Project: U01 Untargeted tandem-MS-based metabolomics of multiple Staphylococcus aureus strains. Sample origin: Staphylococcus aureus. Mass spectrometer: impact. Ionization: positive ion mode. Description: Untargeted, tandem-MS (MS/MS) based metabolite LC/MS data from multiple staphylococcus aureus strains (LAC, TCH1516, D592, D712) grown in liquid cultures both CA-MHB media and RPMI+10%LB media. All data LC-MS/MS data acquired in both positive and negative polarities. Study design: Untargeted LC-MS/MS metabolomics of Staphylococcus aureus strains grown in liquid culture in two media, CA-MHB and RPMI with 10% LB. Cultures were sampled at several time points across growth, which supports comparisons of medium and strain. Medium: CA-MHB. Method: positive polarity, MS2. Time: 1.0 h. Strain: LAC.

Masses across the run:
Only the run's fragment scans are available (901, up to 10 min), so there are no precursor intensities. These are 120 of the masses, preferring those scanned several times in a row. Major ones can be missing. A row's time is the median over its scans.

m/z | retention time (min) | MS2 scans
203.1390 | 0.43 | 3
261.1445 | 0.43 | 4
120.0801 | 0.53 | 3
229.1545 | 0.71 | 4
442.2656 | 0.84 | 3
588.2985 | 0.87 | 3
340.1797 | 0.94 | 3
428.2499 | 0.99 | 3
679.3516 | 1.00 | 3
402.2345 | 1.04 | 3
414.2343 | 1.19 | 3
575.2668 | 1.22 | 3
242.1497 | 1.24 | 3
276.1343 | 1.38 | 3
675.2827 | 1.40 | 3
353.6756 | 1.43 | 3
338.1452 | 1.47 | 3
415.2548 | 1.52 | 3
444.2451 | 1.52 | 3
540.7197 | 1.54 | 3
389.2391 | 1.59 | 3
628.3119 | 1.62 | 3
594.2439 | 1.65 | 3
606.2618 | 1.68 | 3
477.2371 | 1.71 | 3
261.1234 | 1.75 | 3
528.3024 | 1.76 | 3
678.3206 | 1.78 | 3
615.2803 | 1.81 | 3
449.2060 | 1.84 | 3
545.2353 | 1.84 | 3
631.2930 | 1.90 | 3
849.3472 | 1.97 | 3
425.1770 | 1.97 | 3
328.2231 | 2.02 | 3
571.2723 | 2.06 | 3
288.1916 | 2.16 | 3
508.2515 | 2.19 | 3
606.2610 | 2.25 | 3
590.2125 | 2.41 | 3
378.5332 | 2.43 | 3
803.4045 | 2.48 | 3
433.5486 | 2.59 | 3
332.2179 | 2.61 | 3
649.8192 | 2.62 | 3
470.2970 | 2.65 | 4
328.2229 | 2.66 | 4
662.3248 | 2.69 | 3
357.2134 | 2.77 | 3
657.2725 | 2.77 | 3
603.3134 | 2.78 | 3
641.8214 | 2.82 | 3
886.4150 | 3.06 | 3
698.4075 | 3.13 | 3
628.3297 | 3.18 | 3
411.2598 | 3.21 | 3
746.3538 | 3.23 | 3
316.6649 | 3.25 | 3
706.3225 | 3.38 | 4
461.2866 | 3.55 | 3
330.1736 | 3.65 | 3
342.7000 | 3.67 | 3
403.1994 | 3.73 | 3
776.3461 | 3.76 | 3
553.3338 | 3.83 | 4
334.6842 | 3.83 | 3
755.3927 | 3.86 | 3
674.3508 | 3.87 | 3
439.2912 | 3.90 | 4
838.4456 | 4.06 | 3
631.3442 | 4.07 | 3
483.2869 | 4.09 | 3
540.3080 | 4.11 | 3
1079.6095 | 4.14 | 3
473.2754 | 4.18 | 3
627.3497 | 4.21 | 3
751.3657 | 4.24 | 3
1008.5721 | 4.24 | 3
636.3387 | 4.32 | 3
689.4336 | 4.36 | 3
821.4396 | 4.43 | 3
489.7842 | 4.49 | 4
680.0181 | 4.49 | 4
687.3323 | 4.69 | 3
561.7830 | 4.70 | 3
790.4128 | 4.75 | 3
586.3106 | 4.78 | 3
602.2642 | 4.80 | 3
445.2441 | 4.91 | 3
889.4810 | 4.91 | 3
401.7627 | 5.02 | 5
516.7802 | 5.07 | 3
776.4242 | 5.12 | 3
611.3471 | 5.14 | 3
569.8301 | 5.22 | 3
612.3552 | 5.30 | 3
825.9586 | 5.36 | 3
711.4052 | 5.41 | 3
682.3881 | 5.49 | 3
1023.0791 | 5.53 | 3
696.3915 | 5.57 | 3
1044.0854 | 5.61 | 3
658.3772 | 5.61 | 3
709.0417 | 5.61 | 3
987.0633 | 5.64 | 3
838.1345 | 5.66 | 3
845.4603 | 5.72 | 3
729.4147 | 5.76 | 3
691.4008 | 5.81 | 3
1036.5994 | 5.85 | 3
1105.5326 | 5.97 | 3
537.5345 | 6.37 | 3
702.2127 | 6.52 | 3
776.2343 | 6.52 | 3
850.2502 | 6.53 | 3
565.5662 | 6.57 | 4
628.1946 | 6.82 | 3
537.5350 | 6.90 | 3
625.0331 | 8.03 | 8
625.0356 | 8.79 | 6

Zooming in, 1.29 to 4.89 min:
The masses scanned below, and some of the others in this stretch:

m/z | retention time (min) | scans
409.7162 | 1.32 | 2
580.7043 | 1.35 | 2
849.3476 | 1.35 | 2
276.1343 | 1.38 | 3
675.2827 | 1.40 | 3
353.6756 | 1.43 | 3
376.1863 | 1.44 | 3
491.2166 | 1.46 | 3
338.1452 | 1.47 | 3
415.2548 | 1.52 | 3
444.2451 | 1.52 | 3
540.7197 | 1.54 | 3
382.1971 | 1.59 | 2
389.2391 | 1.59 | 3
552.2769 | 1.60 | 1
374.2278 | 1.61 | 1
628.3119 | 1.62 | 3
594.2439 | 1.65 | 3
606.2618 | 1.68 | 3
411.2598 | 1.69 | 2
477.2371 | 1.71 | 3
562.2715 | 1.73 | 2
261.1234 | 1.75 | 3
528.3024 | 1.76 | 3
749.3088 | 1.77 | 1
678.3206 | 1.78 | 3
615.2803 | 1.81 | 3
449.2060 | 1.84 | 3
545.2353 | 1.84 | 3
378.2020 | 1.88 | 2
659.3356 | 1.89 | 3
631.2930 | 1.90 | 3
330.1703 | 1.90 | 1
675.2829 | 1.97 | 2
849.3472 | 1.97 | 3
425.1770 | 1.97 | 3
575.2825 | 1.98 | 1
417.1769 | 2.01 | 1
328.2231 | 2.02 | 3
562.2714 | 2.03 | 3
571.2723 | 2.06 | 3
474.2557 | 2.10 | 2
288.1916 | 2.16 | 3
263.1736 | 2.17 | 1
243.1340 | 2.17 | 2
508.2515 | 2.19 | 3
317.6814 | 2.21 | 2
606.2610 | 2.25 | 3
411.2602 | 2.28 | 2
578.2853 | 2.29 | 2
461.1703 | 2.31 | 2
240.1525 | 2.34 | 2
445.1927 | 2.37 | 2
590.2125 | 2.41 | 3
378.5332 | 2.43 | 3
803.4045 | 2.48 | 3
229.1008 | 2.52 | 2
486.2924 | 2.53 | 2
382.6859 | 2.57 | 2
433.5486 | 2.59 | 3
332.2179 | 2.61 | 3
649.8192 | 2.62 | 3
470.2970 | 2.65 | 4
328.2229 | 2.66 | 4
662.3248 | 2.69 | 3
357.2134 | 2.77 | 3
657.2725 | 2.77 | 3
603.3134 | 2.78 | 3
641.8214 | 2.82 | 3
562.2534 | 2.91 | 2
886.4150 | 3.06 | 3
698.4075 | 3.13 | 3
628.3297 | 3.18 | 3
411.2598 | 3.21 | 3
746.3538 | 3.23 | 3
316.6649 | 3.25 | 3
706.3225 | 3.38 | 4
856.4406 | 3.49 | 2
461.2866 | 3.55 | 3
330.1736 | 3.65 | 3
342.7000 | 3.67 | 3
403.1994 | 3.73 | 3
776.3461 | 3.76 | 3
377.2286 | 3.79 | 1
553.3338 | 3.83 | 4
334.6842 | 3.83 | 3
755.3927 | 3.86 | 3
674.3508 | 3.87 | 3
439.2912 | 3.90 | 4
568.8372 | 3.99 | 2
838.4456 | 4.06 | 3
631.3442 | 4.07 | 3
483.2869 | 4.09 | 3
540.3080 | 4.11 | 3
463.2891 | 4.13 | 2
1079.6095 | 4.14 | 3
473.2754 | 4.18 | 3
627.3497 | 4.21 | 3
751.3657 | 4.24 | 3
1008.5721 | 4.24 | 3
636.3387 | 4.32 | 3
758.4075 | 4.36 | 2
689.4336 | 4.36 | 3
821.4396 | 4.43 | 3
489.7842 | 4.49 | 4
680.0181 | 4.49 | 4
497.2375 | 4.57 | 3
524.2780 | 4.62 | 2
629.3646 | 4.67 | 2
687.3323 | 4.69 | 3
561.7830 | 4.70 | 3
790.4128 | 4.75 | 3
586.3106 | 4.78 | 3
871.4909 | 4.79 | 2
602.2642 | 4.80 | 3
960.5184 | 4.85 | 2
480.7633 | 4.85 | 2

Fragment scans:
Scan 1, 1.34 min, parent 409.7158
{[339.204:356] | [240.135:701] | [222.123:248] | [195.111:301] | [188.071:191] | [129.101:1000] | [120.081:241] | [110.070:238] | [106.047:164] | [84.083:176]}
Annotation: Small ions: 120.081 C8H10N+.

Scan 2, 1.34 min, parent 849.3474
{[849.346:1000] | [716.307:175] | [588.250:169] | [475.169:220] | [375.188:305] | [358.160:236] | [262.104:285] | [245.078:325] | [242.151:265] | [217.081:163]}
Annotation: Best ion formula, uncertain: C33H53N8O18+. Estimated probability 0.67.

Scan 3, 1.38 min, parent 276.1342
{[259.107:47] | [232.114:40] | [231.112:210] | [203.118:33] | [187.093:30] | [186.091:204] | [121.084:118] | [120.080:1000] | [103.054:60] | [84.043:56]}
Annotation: [M+H]+ of C14H17N3O3; a weak lead is Cyclo(S-Phe-S-Gln), NC(=O)CCC1NC(=O)C(Cc2ccccc2)NC1=O or something close to it. Estimated probability 0.66. Likely class: Carboxylic acids and derivatives.
Peak assignments:
m/z 259.107 C14H15N2O3+ (NH3 lost)
m/z 231.112 C13H15N2O2+ (CH3NO lost)
m/z 186.091 C12H12NO+ (C2H6N2O2 lost)
m/z 120.080 C8H10N+ (C6H8N2O3 lost)
m/z 103.054 C8H7+ (C6H11N3O3 lost)
m/z 84.043 C4H6NO+ (C10H12N2O2 lost)

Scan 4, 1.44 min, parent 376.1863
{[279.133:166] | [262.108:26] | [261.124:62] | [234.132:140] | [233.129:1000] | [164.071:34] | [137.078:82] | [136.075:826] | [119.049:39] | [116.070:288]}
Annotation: [M+H]+ of C19H25N3O5; a weak lead is Pro-Tyr-Pro, O=C(NC(Cc1ccc(O)cc1)C(=O)N1CCCC1C(=O)O)C1CCCN1 or something close to it. Estimated probability 0.64. Likely class: Polypeptides.
Peak assignments:
m/z 279.133 C14H19N2O4+ (C5H7NO lost)
m/z 261.124 C14H17N2O3+ (C5H9NO2 lost)
m/z 233.129 C13H17N2O2+ (C6H9NO3 lost)
m/z 136.075 C8H10NO+
m/z 116.070 C5H10NO2+

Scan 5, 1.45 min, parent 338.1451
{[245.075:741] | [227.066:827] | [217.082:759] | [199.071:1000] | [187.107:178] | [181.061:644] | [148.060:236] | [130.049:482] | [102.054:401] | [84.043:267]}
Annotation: Small ions: 130.049 C5H8NO3+, 102.054 C4H8NO2+.

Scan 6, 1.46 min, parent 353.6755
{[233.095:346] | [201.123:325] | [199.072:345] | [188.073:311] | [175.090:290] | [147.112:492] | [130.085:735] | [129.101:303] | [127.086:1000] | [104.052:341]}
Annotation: Not annotated.

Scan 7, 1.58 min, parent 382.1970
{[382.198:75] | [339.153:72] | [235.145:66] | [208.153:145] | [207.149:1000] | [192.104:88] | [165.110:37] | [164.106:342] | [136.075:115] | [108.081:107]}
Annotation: Best ion formula, uncertain: C18H28N3O6+. Estimated probability 0.69.
Peak assignments:
m/z 382.198 C18H28N3O6+ (precursor)
m/z 339.153 C16H23N2O6+ (C2H5N lost)
m/z 235.145 C13H19N2O2+ (C5H9NO4 lost)
m/z 207.149 C12H19N2O+ (C6H9NO5 lost)
m/z 164.106 C10H14NO+
m/z 136.075 C8H10NO+
m/z 108.081 C7H10N+

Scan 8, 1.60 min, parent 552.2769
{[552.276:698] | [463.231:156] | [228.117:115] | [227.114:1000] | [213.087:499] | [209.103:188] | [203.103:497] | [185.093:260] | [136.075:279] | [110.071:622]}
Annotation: C24H38N7O8+; most likely C24H37N7O8 as [M+H]+. No structure assigned. Estimated probability 0.76.
Peak assignments:
m/z 552.276 C24H38N7O8+ (precursor)
m/z 209.103 C9H13N4O2+
m/z 136.075 C8H10NO+
m/z 110.071 C5H8N3+

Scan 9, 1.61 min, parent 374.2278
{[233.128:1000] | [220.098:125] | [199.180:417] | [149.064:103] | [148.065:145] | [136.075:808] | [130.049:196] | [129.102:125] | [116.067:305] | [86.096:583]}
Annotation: C17H32N3O6+; most likely C17H31N3O6 as [M+H]+. No structure assigned. This scan alone may not settle the call. Estimated probability 0.81.
Structure candidates for C17H31N3O6 [M+H]+, most likely first:
0.16 Leu-Leu-Glu, CC(C)CC(N)C(=O)NC(CC(C)C)C(=O)NC(CCC(=O)O)C(=O)O
0.09 Ile-Ile-Glu, CCC(C)C(N)C(=O)NC(C(=O)NC(CCC(=O)O)C(=O)O)C(C)CC
0.06 Leu-Ile-Glu, CCC(C)C(NC(=O)C(N)CC(C)C)C(=O)NC(CCC(=O)O)C(=O)O
0.06 Ile-Leu-Glu, CCC(C)C(N)C(=O)NC(CC(C)C)C(=O)NC(CCC(=O)O)C(=O)O
0.63 other
Peak assignments:
m/z 199.180 C11H23N2O+ (C6H9NO5 lost)
m/z 136.075 C8H10NO+
m/z 130.049 C5H8NO3+
m/z 129.102 C6H13N2O+
m/z 86.096 C5H12N+

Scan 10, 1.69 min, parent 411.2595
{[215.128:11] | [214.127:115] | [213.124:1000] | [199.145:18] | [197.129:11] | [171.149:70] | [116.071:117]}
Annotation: [M+H]+ of C20H34N4O5; probably CC(C)C(N)C(=O)NC(C(=O)N1CCCC1C(=O)N1CCCC1C(=O)O)C(C)C or a near isomer. Estimated probability 0.78. Likely class: Polypeptides.
Peak assignments:
m/z 213.124 C10H17N2O3+ (C10H18N2O2 lost)
m/z 171.149 C9H19N2O+
m/z 116.071 C5H10NO2+

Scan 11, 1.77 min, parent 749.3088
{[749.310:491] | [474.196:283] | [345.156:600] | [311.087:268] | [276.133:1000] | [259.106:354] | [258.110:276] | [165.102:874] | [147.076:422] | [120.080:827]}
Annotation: Best ion formula, uncertain: C32H45N8O13+. Estimated probability 0.59.
Structure candidates for C32H44N8O13 [M+H]+, most likely first:
0.12 C=C(NC(=O)C(CCC(N)=O)NC(=O)C(N)Cc1ccccc1)C(=O)NC(CCC(=O)O)C(=O)NC(CCC(=O)O)C(=O)NC(CCC(N)=O)C(=O)O (in silico)
0.88 other
Peak assignments:
m/z 749.310 C32H45N8O13+ (precursor)
m/z 276.133 C14H18N3O3+
m/z 259.106 C14H15N2O3+
m/z 165.102 C9H13N2O+
m/z 147.076 C5H11N2O3+
m/z 120.080 C8H10N+

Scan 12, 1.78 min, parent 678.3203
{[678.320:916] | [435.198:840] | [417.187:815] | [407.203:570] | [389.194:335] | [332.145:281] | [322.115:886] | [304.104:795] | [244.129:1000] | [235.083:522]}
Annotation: Best ion formula, uncertain: C29H44N9O10+. Estimated probability 0.61.

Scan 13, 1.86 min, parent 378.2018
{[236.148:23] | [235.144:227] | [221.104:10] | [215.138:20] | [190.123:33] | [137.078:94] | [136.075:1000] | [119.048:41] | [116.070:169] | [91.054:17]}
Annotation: [M+H]+ of C19H27N3O5; probably Tyr-Val-Pro, CC(C)C(NC(=O)C(N)Cc1ccc(O)cc1)C(=O)N1CCCC1C(=O)O or a near isomer. Estimated probability 0.79. Likely class: Carboxylic acids and derivatives.
Peak assignments:
m/z 235.144 C13H19N2O2+ (C6H9NO3 lost)
m/z 136.075 C8H10NO+
m/z 119.048 C8H7O+
m/z 116.070 C5H10NO2+

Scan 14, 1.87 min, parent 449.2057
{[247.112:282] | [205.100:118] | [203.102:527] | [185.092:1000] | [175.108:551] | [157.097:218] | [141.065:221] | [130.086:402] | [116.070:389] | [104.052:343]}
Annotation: [M+H]+ of C18H32N4O7S; a weak lead is CSCCC(NC(=O)C(NC(=O)C(N)C(C)O)C(C)O)C(=O)N1CCCC1C(=O)O or something close to it. Estimated probability 0.60. Likely class: Carboxylic acids and derivatives.
Peak assignments:
m/z 247.112 C10H19N2O3S+
m/z 203.102 C8H15N2O4+
m/z 185.092 C8H13N2O3+
m/z 175.108 C7H15N2O3+
m/z 157.097 C7H13N2O2+
m/z 141.065 C6H9N2O2+
m/z 130.086 C6H12NO2+
m/z 116.070 C5H10NO2+
m/z 104.052 C4H10NS+

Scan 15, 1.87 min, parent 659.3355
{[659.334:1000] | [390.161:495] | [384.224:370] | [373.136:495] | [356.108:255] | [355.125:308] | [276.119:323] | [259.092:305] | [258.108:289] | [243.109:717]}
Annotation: C27H47N8O11+; most likely C27H46N8O11 as [M+H]+. No structure assigned. Estimated probability 0.89.
Structure candidates for C27H46N8O11 [M+H]+, most likely first:
0.16 CCC(C)C(N)C(=O)NCC(=O)NC(C(=O)NC(CC(N)=O)C(=O)NC(CCC(N)=O)C(=O)NC(CCC(=O)O)C(=O)O)C(C)C (in silico)
0.84 other
Peak assignments:
m/z 659.334 C27H47N8O11+ (precursor)
m/z 373.136 C14H21N4O8+

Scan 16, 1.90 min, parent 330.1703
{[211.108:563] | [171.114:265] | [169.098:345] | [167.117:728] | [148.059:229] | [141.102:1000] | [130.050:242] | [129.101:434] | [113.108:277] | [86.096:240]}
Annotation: Small ions: 130.050 C5H8NO3+, 113.108 C6H13N2+, 86.096 C5H12N+.

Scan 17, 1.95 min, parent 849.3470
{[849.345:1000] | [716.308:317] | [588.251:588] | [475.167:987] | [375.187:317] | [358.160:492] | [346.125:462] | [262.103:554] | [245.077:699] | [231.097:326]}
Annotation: Best ion formula, uncertain: C33H53N8O18+. Estimated probability 0.67.

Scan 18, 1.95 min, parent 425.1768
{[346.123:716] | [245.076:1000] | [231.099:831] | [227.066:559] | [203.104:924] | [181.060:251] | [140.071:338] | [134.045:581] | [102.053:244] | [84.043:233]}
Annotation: Small ions: 140.071 C7H10NO2+, 102.053 C4H8NO2+.

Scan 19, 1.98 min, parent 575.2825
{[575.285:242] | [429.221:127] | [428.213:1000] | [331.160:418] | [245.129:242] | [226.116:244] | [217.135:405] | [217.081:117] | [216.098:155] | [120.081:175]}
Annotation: [M+H]+ of C27H38N6O8; a weak lead is NC(=O)CCC(NC(=O)C1CCCN1C(=O)C1CCCN1C(=O)C(N)Cc1ccccc1)C(=O)NC(CO)C(=O)O or something close to it. Estimated probability 0.50. Likely class: Polypeptides.
Peak assignments:
m/z 575.285 C27H39N6O8+ (precursor)
m/z 331.160 C13H23N4O6+
m/z 216.098 C8H14N3O4+
m/z 120.081 C8H10N+

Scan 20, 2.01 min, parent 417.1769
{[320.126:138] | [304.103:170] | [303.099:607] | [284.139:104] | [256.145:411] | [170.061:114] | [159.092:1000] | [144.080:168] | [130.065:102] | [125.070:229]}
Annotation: [M+H]+ of C20H24N4O6; probably O=C(O)CC(NC(=O)C(Cc1c[nH]c2ccccc12)NC(=O)C1CCCN1)C(=O)O or a near isomer. Estimated probability 0.74.
Peak assignments:
m/z 170.061 C11H8NO+
m/z 159.092 C10H11N2+
m/z 144.080 C10H10N+
m/z 130.065 C9H8N+
m/z 125.070 C6H9N2O+

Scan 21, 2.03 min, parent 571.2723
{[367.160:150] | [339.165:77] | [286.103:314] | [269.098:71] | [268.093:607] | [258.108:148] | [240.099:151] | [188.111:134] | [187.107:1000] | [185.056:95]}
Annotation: C24H39N6O10+; most likely C24H38N6O10 as [M+H]+. No structure assigned. Estimated probability 0.81.
Peak assignments:
m/z 268.093 C11H14N3O5+
m/z 258.108 C10H16N3O5+
m/z 187.107 C8H15N2O3+

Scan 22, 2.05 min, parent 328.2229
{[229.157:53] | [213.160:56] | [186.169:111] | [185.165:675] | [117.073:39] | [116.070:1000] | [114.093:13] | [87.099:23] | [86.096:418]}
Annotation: C16H30N3O4+; most likely C16H29N3O4 as [M+H]+. No structure assigned. Estimated probability 0.98. Likely class: Carboxylic acids and derivatives.
Structure candidates for C16H29N3O4 [M+H]+, most likely first:
0.10 Ile-Val-Pro, CCC(C)C(N)C(=O)NC(C(=O)N1CCCC1C(=O)O)C(C)C
0.08 Val-Ile-Pro, CCC(C)C(NC(=O)C(N)C(C)C)C(=O)N1CCCC1C(=O)O
0.06 Leu-Val-Pro, CC(C)CC(N)C(=O)NC(C(=O)N1CCCC1C(=O)O)C(C)C
0.04 Val-Leu-Pro, CC(C)CC(NC(=O)C(N)C(C)C)C(=O)N1CCCC1C(=O)O
0.72 other
Peak assignments:
m/z 213.160 C11H21N2O2+ (C5H9NO2 lost)
m/z 185.165 C10H21N2O+ (C6H9NO3 lost)
m/z 116.070 C5H10NO2+
m/z 86.096 C5H12N+

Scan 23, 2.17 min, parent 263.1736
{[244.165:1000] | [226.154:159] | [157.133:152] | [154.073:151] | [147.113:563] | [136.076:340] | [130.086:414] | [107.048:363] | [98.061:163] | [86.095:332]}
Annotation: Small ions: 98.061 C5H8NO+, 86.095 C5H12N+.

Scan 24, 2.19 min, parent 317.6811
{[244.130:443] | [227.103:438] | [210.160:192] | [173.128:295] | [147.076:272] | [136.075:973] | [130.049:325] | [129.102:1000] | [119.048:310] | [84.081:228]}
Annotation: Small ions: 84.081 C5H10N+.

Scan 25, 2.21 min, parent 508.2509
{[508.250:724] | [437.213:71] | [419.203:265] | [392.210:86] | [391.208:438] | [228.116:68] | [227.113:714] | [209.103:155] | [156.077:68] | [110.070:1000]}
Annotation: C22H34N7O7+; most likely C22H33N7O7 as [M+H]+. No structure assigned. Estimated probability 0.89. Likely class: Polypeptides.
Structure candidates for C22H33N7O7 [M+H]+, most likely first:
0.12 CC(C)CC(NC(=O)CNC(=O)C1CCC(=O)N1)C(=O)NC(Cc1cnc[nH]1)C(=O)NC(C)C(=O)O (in silico)
0.07 CCC(C)C(NC(=O)CNC(=O)C1CCC(=O)N1)C(=O)NC(Cc1cnc[nH]1)C(=O)NC(C)C(=O)O (in silico)
0.81 other
Peak assignments:
m/z 508.250 C22H34N7O7+ (precursor)
m/z 437.213 C19H29N6O6+ (C3H5NO lost)
m/z 419.203 C19H27N6O5+ (C3H7NO2 lost)
m/z 391.208 C18H27N6O4+ (C4H7NO3 lost)
m/z 209.103 C9H13N4O2+
m/z 156.077 C6H10N3O2+
m/z 110.070 C5H8N3+

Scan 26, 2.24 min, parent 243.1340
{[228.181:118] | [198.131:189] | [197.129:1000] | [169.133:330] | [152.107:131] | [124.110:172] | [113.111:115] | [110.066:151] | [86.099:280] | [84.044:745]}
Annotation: C11H19N2O4+; most likely C11H18N2O4 as [M+H]+. No structure assigned.

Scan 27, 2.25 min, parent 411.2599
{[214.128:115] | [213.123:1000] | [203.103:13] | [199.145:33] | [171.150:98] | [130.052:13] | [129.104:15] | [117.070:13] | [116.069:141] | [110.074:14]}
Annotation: [M+H]+ of C20H34N4O5; probably CC(C)C(N)C(=O)NC(C(=O)N1CCCC1C(=O)N1CCCC1C(=O)O)C(C)C or a near isomer. Estimated probability 0.78. Likely class: Polypeptides.
Peak assignments:
m/z 213.123 C10H17N2O3+ (C10H18N2O2 lost)
m/z 116.069 C5H10NO2+

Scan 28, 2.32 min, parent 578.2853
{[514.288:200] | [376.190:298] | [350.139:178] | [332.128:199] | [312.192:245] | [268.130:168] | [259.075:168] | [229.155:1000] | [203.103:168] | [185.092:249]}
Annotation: C24H44N5O9S+; most likely C24H43N5O9S as [M+H]+. No structure assigned. Estimated probability 0.87.
Peak assignments:
m/z 332.128 C13H22N3O5S+
m/z 229.155 C11H21N2O3+
m/z 203.103 C8H15N2O4+
m/z 185.092 C8H13N2O3+

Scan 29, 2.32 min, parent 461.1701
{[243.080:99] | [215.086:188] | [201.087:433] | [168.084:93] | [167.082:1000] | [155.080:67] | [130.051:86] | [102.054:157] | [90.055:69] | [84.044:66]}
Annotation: Best ion formula, uncertain: C18H29N4O8S+. Estimated probability 0.85.
Peak assignments:
m/z 201.087 C8H13N2O4+
m/z 167.082 C8H11N2O2+
m/z 155.080 C7H11N2O2+
m/z 102.054 C4H8NO2+
m/z 90.055 C3H8NO2+
m/z 84.044 C4H6NO+

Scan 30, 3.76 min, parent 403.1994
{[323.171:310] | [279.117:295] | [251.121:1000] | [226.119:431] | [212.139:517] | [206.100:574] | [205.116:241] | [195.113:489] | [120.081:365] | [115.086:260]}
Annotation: Small ions: 120.081 C8H10N+, 115.086 C5H11N2O+.

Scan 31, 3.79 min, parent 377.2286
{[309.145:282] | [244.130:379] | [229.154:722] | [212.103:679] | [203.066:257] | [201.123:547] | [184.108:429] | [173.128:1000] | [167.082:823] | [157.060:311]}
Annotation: Best ion formula, uncertain: C17H33N2O7+. The call may need more than this one scan. Estimated probability 0.63.
Peak assignments:
m/z 229.154 C11H21N2O3+ (C6H12O4 lost)
m/z 203.066 C7H11N2O5+ (C10H22O2 lost)
m/z 201.123 C9H17N2O3+ (C8H16O4 lost)
m/z 173.128 C8H17N2O2+
m/z 167.082 C8H11N2O2+
m/z 157.060 C6H9N2O3+

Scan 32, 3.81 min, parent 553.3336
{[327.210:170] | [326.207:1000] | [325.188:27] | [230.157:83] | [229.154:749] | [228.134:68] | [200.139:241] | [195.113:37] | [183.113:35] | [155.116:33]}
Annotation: [M+H]+ of C26H44N6O7; a weak lead is CCC(C)C(NC(=O)C(N)CC(N)=O)C(=O)N1CCCC1C(=O)N1CCCC1C(=O)NC(CC(C)C)C(=O)O or something close to it. Estimated probability 0.52. Likely class: Polypeptides.
Peak assignments:
m/z 229.154 C11H21N2O3+
m/z 228.134 C10H18N3O3+
m/z 200.139 C9H18N3O2+

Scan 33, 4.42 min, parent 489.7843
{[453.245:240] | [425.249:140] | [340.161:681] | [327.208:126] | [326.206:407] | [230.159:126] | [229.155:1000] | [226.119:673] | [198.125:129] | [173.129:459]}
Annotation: No confident match or formula.

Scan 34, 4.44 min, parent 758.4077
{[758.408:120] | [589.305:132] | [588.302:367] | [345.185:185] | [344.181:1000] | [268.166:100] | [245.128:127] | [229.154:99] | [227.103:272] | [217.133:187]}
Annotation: C37H56N7O10+; most likely C37H55N7O10 as [M+H]+. No structure assigned. Estimated probability 0.86. Likely class: Carboxylic acids and derivatives.
Structure candidates for C37H55N7O10 [M+H]+, most likely first:
0.22 CC(NC(=O)C(N)C(C)C)C(=O)N1CCCC1C(=O)NC(Cc1ccccc1)C(=O)N1CCCC1C(=O)NC(CCC(=O)O)C(=O)NC(C(=O)O)C(C)C (in silico)
0.78 other
Peak assignments:
m/z 758.408 C37H56N7O10+ (precursor)
m/z 245.128 C14H17N2O2+
m/z 229.154 C11H21N2O3+
m/z 217.133 C13H17N2O+

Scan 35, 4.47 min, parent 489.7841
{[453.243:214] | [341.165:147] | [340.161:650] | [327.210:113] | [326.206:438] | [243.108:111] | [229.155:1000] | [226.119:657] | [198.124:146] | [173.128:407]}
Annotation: Not annotated.

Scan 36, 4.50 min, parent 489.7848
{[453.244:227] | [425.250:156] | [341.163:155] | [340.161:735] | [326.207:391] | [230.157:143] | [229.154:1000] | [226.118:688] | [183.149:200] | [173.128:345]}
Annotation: Unassigned.

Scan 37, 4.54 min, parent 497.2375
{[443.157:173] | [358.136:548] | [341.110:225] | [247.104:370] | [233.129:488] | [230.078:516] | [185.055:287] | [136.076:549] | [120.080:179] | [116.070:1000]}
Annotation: Small ions: 120.080 C8H10N+, 116.070 C5H10NO2+.

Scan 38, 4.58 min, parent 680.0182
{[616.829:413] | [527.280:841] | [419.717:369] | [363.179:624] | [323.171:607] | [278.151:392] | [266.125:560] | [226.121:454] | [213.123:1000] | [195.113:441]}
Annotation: Unknown.

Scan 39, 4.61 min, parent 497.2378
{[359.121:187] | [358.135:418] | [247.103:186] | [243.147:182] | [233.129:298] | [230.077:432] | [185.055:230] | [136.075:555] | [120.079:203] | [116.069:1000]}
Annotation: Small ions: 116.069 C5H10NO2+.

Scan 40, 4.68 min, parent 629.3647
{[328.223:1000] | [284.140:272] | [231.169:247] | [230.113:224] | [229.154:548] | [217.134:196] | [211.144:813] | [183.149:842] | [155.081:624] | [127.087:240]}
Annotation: [M+H]+ of C32H48N6O7; a weak lead is CCC(C)C(NC(=O)C1CCCN1C(=O)C(Cc1ccccc1)NC(=O)C1CCCN1C(=O)CN)C(=O)NC(C(=O)O)C(C)C or something close to it. Estimated probability 0.51. Likely class: Polypeptides.
Structure candidates for C32H48N6O7 [M+H]+, most likely first:
0.42 CCC(C)C(NC(=O)C1CCCN1C(=O)C(Cc1ccccc1)NC(=O)C1CCCN1C(=O)CN)C(=O)NC(C(=O)O)C(C)C
0.07 CC(C)CC(NC(=O)C1CCCN1C(=O)C(Cc1ccccc1)NC(=O)C1CCCN1C(=O)CN)C(=O)NC(C(=O)O)C(C)C (in silico)
0.51 other
Peak assignments:
m/z 231.169 C11H23N2O3+
m/z 230.113 C9H16N3O4+
m/z 229.154 C11H21N2O3+
m/z 217.134 C13H17N2O+
m/z 211.144 C11H19N2O2+
m/z 183.149 C10H19N2O+
m/z 155.081 C7H11N2O2+
m/z 127.087 C6H11N2O+

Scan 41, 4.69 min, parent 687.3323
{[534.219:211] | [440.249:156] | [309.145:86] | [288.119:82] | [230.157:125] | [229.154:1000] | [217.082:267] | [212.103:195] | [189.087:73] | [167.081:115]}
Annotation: Unassigned.

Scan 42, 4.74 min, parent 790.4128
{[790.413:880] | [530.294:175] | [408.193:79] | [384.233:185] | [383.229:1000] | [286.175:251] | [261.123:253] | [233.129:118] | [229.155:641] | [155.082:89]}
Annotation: [M+H]+ of C41H55N7O9; probably CCC(C)C(NC(=O)C1CCCN1C(=O)CNC(=O)C1CCCN1C(=O)C(Cc1ccccc1)NC(=O)C1CCCN1C(=O)C(N)Cc1ccc(O)cc1)C(=O)O or a near isomer. Estimated probability 0.71.
Peak assignments:
m/z 790.413 C41H56N7O9+ (precursor)
m/z 261.123 C14H17N2O3+
m/z 233.129 C13H17N2O2+
m/z 229.155 C11H21N2O3+
m/z 155.082 C7H11N2O2+

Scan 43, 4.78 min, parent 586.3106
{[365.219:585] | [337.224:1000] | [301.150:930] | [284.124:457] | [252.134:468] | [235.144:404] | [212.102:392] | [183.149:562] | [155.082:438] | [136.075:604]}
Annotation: Best ion formula, uncertain: C26H44N5O10+. The call may need more than this one scan. Estimated probability 0.62.
Peak assignments:
m/z 337.224 C17H29N4O3+
m/z 284.124 C12H18N3O5+
m/z 235.144 C13H19N2O2+
m/z 212.102 C9H14N3O3+
m/z 183.149 C10H19N2O+
m/z 155.082 C7H11N2O2+
m/z 136.075 C8H10NO+

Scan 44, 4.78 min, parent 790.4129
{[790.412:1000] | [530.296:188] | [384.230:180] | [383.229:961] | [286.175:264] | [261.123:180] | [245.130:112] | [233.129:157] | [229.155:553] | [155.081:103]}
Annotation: [M+H]+ of C41H55N7O9; probably CCC(C)C(NC(=O)C1CCCN1C(=O)CNC(=O)C1CCCN1C(=O)C(Cc1ccccc1)NC(=O)C1CCCN1C(=O)C(N)Cc1ccc(O)cc1)C(=O)O or a near isomer. Estimated probability 0.72.
Peak assignments:
m/z 790.412 C41H56N7O9+ (precursor)
m/z 261.123 C14H17N2O3+
m/z 245.130 C19H17+
m/z 233.129 C13H17N2O2+
m/z 229.155 C11H21N2O3+
m/z 155.081 C7H11N2O2+

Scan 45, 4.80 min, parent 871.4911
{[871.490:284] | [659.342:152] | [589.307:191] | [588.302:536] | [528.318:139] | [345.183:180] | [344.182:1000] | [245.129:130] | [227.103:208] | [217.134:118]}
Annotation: C43H67N8O11+; most likely C43H66N8O11 as [M+H]+. No structure assigned. Estimated probability 0.76.
Peak assignments:
m/z 871.490 C43H67N8O11+ (precursor)
m/z 217.134 C13H17N2O+

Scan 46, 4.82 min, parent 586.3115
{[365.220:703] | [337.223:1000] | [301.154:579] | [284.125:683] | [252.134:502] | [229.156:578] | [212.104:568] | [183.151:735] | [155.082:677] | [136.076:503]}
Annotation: Best ion formula, uncertain: C26H44N5O10+. The call may need more than this one scan. Estimated probability 0.54.
Peak assignments:
m/z 365.220 C23H29N2O2+
m/z 301.154 C17H21N2O3+
m/z 284.125 C17H18NO3+
m/z 252.134 C12H18N3O3+
m/z 136.076 C8H10NO+

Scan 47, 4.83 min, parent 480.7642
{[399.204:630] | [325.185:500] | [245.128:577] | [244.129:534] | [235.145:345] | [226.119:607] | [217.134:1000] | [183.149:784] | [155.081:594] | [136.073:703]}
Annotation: Not annotated.

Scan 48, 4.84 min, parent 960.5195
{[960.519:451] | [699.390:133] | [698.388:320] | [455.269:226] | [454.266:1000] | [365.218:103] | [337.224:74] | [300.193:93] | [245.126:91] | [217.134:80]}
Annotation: C49H70N9O11+; most likely C49H69N9O11 as [M+H]+. No structure assigned. Estimated probability 0.87.
Peak assignments:
m/z 960.519 C49H70N9O11+ (precursor)
m/z 217.134 C13H17N2O+

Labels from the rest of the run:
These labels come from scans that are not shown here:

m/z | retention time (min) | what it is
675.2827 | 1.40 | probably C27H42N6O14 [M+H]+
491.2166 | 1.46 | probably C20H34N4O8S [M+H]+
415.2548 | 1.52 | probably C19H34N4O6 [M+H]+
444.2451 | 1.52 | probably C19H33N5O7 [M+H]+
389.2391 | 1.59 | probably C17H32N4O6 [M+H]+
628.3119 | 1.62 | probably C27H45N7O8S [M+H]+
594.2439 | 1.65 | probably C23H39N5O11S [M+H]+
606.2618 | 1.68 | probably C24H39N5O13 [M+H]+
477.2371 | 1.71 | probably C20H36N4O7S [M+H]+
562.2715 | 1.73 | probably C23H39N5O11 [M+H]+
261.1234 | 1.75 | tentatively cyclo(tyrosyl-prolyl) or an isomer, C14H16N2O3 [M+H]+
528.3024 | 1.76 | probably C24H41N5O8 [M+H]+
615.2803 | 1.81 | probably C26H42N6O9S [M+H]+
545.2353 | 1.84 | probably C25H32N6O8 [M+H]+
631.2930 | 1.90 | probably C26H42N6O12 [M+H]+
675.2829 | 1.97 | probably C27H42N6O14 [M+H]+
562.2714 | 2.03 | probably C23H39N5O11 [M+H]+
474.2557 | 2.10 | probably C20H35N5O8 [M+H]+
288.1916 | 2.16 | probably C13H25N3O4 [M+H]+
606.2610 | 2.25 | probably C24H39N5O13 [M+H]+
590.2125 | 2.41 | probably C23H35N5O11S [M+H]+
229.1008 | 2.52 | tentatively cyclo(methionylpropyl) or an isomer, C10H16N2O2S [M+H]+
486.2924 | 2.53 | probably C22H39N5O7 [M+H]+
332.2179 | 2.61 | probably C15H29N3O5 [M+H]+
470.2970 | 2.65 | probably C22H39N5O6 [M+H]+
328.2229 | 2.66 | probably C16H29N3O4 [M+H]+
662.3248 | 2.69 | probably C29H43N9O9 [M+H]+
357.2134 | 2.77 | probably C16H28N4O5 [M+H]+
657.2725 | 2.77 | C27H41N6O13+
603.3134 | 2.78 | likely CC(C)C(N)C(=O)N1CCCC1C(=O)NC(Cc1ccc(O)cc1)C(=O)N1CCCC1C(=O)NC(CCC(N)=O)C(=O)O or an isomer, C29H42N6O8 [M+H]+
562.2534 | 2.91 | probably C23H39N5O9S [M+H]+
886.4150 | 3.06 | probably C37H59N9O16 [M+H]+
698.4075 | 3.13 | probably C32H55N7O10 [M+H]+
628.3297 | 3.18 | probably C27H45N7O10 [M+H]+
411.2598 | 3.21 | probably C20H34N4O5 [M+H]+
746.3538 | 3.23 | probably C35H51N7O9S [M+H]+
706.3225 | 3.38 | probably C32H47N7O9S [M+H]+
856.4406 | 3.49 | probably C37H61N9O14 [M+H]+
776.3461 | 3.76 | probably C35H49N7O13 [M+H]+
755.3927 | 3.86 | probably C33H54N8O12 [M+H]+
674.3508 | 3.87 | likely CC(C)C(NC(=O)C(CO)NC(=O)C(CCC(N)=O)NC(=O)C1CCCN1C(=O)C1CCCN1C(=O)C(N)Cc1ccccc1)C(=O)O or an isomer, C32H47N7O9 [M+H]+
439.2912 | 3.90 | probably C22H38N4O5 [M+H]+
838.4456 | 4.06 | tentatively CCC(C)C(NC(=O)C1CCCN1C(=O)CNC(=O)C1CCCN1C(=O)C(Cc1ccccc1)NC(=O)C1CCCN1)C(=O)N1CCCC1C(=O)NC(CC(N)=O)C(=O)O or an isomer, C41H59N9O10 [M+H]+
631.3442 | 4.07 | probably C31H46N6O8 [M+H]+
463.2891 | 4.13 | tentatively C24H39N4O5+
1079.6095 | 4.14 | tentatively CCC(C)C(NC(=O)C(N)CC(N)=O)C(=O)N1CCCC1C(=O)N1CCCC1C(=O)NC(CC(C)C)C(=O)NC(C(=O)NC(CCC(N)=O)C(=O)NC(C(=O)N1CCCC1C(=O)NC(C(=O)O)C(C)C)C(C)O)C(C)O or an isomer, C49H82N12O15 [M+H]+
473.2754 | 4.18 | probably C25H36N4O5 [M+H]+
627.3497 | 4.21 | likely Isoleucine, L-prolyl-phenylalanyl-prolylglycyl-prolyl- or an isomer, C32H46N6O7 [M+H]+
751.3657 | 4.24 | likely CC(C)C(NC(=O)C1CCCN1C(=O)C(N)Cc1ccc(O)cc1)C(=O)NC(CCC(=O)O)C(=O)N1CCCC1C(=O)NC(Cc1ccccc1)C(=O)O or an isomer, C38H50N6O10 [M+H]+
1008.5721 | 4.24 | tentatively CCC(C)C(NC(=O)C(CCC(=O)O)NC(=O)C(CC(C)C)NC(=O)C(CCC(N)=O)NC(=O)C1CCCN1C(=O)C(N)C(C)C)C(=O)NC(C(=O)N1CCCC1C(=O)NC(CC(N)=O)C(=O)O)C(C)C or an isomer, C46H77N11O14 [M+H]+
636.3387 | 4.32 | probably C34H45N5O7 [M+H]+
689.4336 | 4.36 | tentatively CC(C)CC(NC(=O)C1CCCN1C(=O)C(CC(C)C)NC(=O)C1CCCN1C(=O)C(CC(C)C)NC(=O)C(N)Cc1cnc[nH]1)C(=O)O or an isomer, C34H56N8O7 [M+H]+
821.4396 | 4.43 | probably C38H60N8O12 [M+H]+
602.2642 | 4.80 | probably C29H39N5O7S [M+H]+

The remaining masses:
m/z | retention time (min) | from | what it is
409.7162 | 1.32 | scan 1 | unknown
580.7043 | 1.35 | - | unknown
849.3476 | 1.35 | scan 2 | tentatively C33H53N8O18+
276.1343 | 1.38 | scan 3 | tentatively Cyclo(S-Phe-S-Gln) or an isomer, C14H17N3O3 [M+H]+
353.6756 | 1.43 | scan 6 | unknown
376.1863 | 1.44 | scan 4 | tentatively Pro-Tyr-Pro or an isomer, C19H25N3O5 [M+H]+
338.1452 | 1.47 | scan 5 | unknown
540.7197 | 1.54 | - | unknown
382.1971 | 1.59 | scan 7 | tentatively C18H28N3O6+
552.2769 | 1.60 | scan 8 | probably C24H37N7O8 [M+H]+
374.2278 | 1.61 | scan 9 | probably C17H31N3O6 [M+H]+
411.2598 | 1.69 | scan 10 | likely CC(C)C(N)C(=O)NC(C(=O)N1CCCC1C(=O)N1CCCC1C(=O)O)C(C)C or an isomer, C20H34N4O5 [M+H]+
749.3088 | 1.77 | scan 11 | tentatively C32H45N8O13+
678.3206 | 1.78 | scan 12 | tentatively C29H44N9O10+
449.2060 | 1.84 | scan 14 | tentatively CSCCC(NC(=O)C(NC(=O)C(N)C(C)O)C(C)O)C(=O)N1CCCC1C(=O)O or an isomer, C18H32N4O7S [M+H]+
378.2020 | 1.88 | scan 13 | likely Tyr-Val-Pro or an isomer, C19H27N3O5 [M+H]+
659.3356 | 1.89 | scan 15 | probably C27H46N8O11 [M+H]+
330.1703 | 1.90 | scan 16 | unknown
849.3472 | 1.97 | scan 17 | tentatively C33H53N8O18+
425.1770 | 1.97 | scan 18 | unknown
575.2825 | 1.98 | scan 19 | tentatively NC(=O)CCC(NC(=O)C1CCCN1C(=O)C1CCCN1C(=O)C(N)Cc1ccccc1)C(=O)NC(CO)C(=O)O or an isomer, C27H38N6O8 [M+H]+
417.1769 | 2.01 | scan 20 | likely O=C(O)CC(NC(=O)C(Cc1c[nH]c2ccccc12)NC(=O)C1CCCN1)C(=O)O or an isomer, C20H24N4O6 [M+H]+
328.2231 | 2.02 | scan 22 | probably C16H29N3O4 [M+H]+
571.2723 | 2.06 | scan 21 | probably C24H38N6O10 [M+H]+
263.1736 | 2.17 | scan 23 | unknown
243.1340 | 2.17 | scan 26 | probably C11H18N2O4 [M+H]+
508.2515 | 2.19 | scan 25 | probably C22H33N7O7 [M+H]+
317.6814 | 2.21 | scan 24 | unknown
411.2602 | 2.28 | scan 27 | likely CC(C)C(N)C(=O)NC(C(=O)N1CCCC1C(=O)N1CCCC1C(=O)O)C(C)C or an isomer, C20H34N4O5 [M+H]+
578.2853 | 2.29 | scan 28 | probably C24H43N5O9S [M+H]+
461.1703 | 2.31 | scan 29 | tentatively C18H29N4O8S+
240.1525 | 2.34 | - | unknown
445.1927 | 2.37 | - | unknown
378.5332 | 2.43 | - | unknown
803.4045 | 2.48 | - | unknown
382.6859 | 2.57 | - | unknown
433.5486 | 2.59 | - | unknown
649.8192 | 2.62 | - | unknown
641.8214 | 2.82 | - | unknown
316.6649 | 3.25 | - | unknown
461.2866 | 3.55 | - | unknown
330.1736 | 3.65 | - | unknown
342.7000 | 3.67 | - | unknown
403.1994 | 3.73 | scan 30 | unknown
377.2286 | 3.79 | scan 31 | tentatively C17H33N2O7+
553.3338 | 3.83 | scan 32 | tentatively CCC(C)C(NC(=O)C(N)CC(N)=O)C(=O)N1CCCC1C(=O)N1CCCC1C(=O)NC(CC(C)C)C(=O)O or an isomer, C26H44N6O7 [M+H]+
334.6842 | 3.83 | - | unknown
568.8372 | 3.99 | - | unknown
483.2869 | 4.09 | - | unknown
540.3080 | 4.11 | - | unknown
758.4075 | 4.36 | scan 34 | probably C37H55N7O10 [M+H]+
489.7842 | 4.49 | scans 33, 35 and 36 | unknown
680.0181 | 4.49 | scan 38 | unknown
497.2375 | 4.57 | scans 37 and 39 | unknown
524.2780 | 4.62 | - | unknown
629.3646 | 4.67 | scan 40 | tentatively CCC(C)C(NC(=O)C1CCCN1C(=O)C(Cc1ccccc1)NC(=O)C1CCCN1C(=O)CN)C(=O)NC(C(=O)O)C(C)C or an isomer, C32H48N6O7 [M+H]+
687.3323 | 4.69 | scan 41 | unknown
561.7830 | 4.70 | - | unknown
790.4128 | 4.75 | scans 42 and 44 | likely CCC(C)C(NC(=O)C1CCCN1C(=O)CNC(=O)C1CCCN1C(=O)C(Cc1ccccc1)NC(=O)C1CCCN1C(=O)C(N)Cc1ccc(O)cc1)C(=O)O or an isomer, C41H55N7O9 [M+H]+
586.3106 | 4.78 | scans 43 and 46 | tentatively C26H44N5O10+
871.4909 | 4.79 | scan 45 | probably C43H66N8O11 [M+H]+
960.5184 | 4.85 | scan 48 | probably C49H69N9O11 [M+H]+
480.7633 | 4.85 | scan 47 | unknown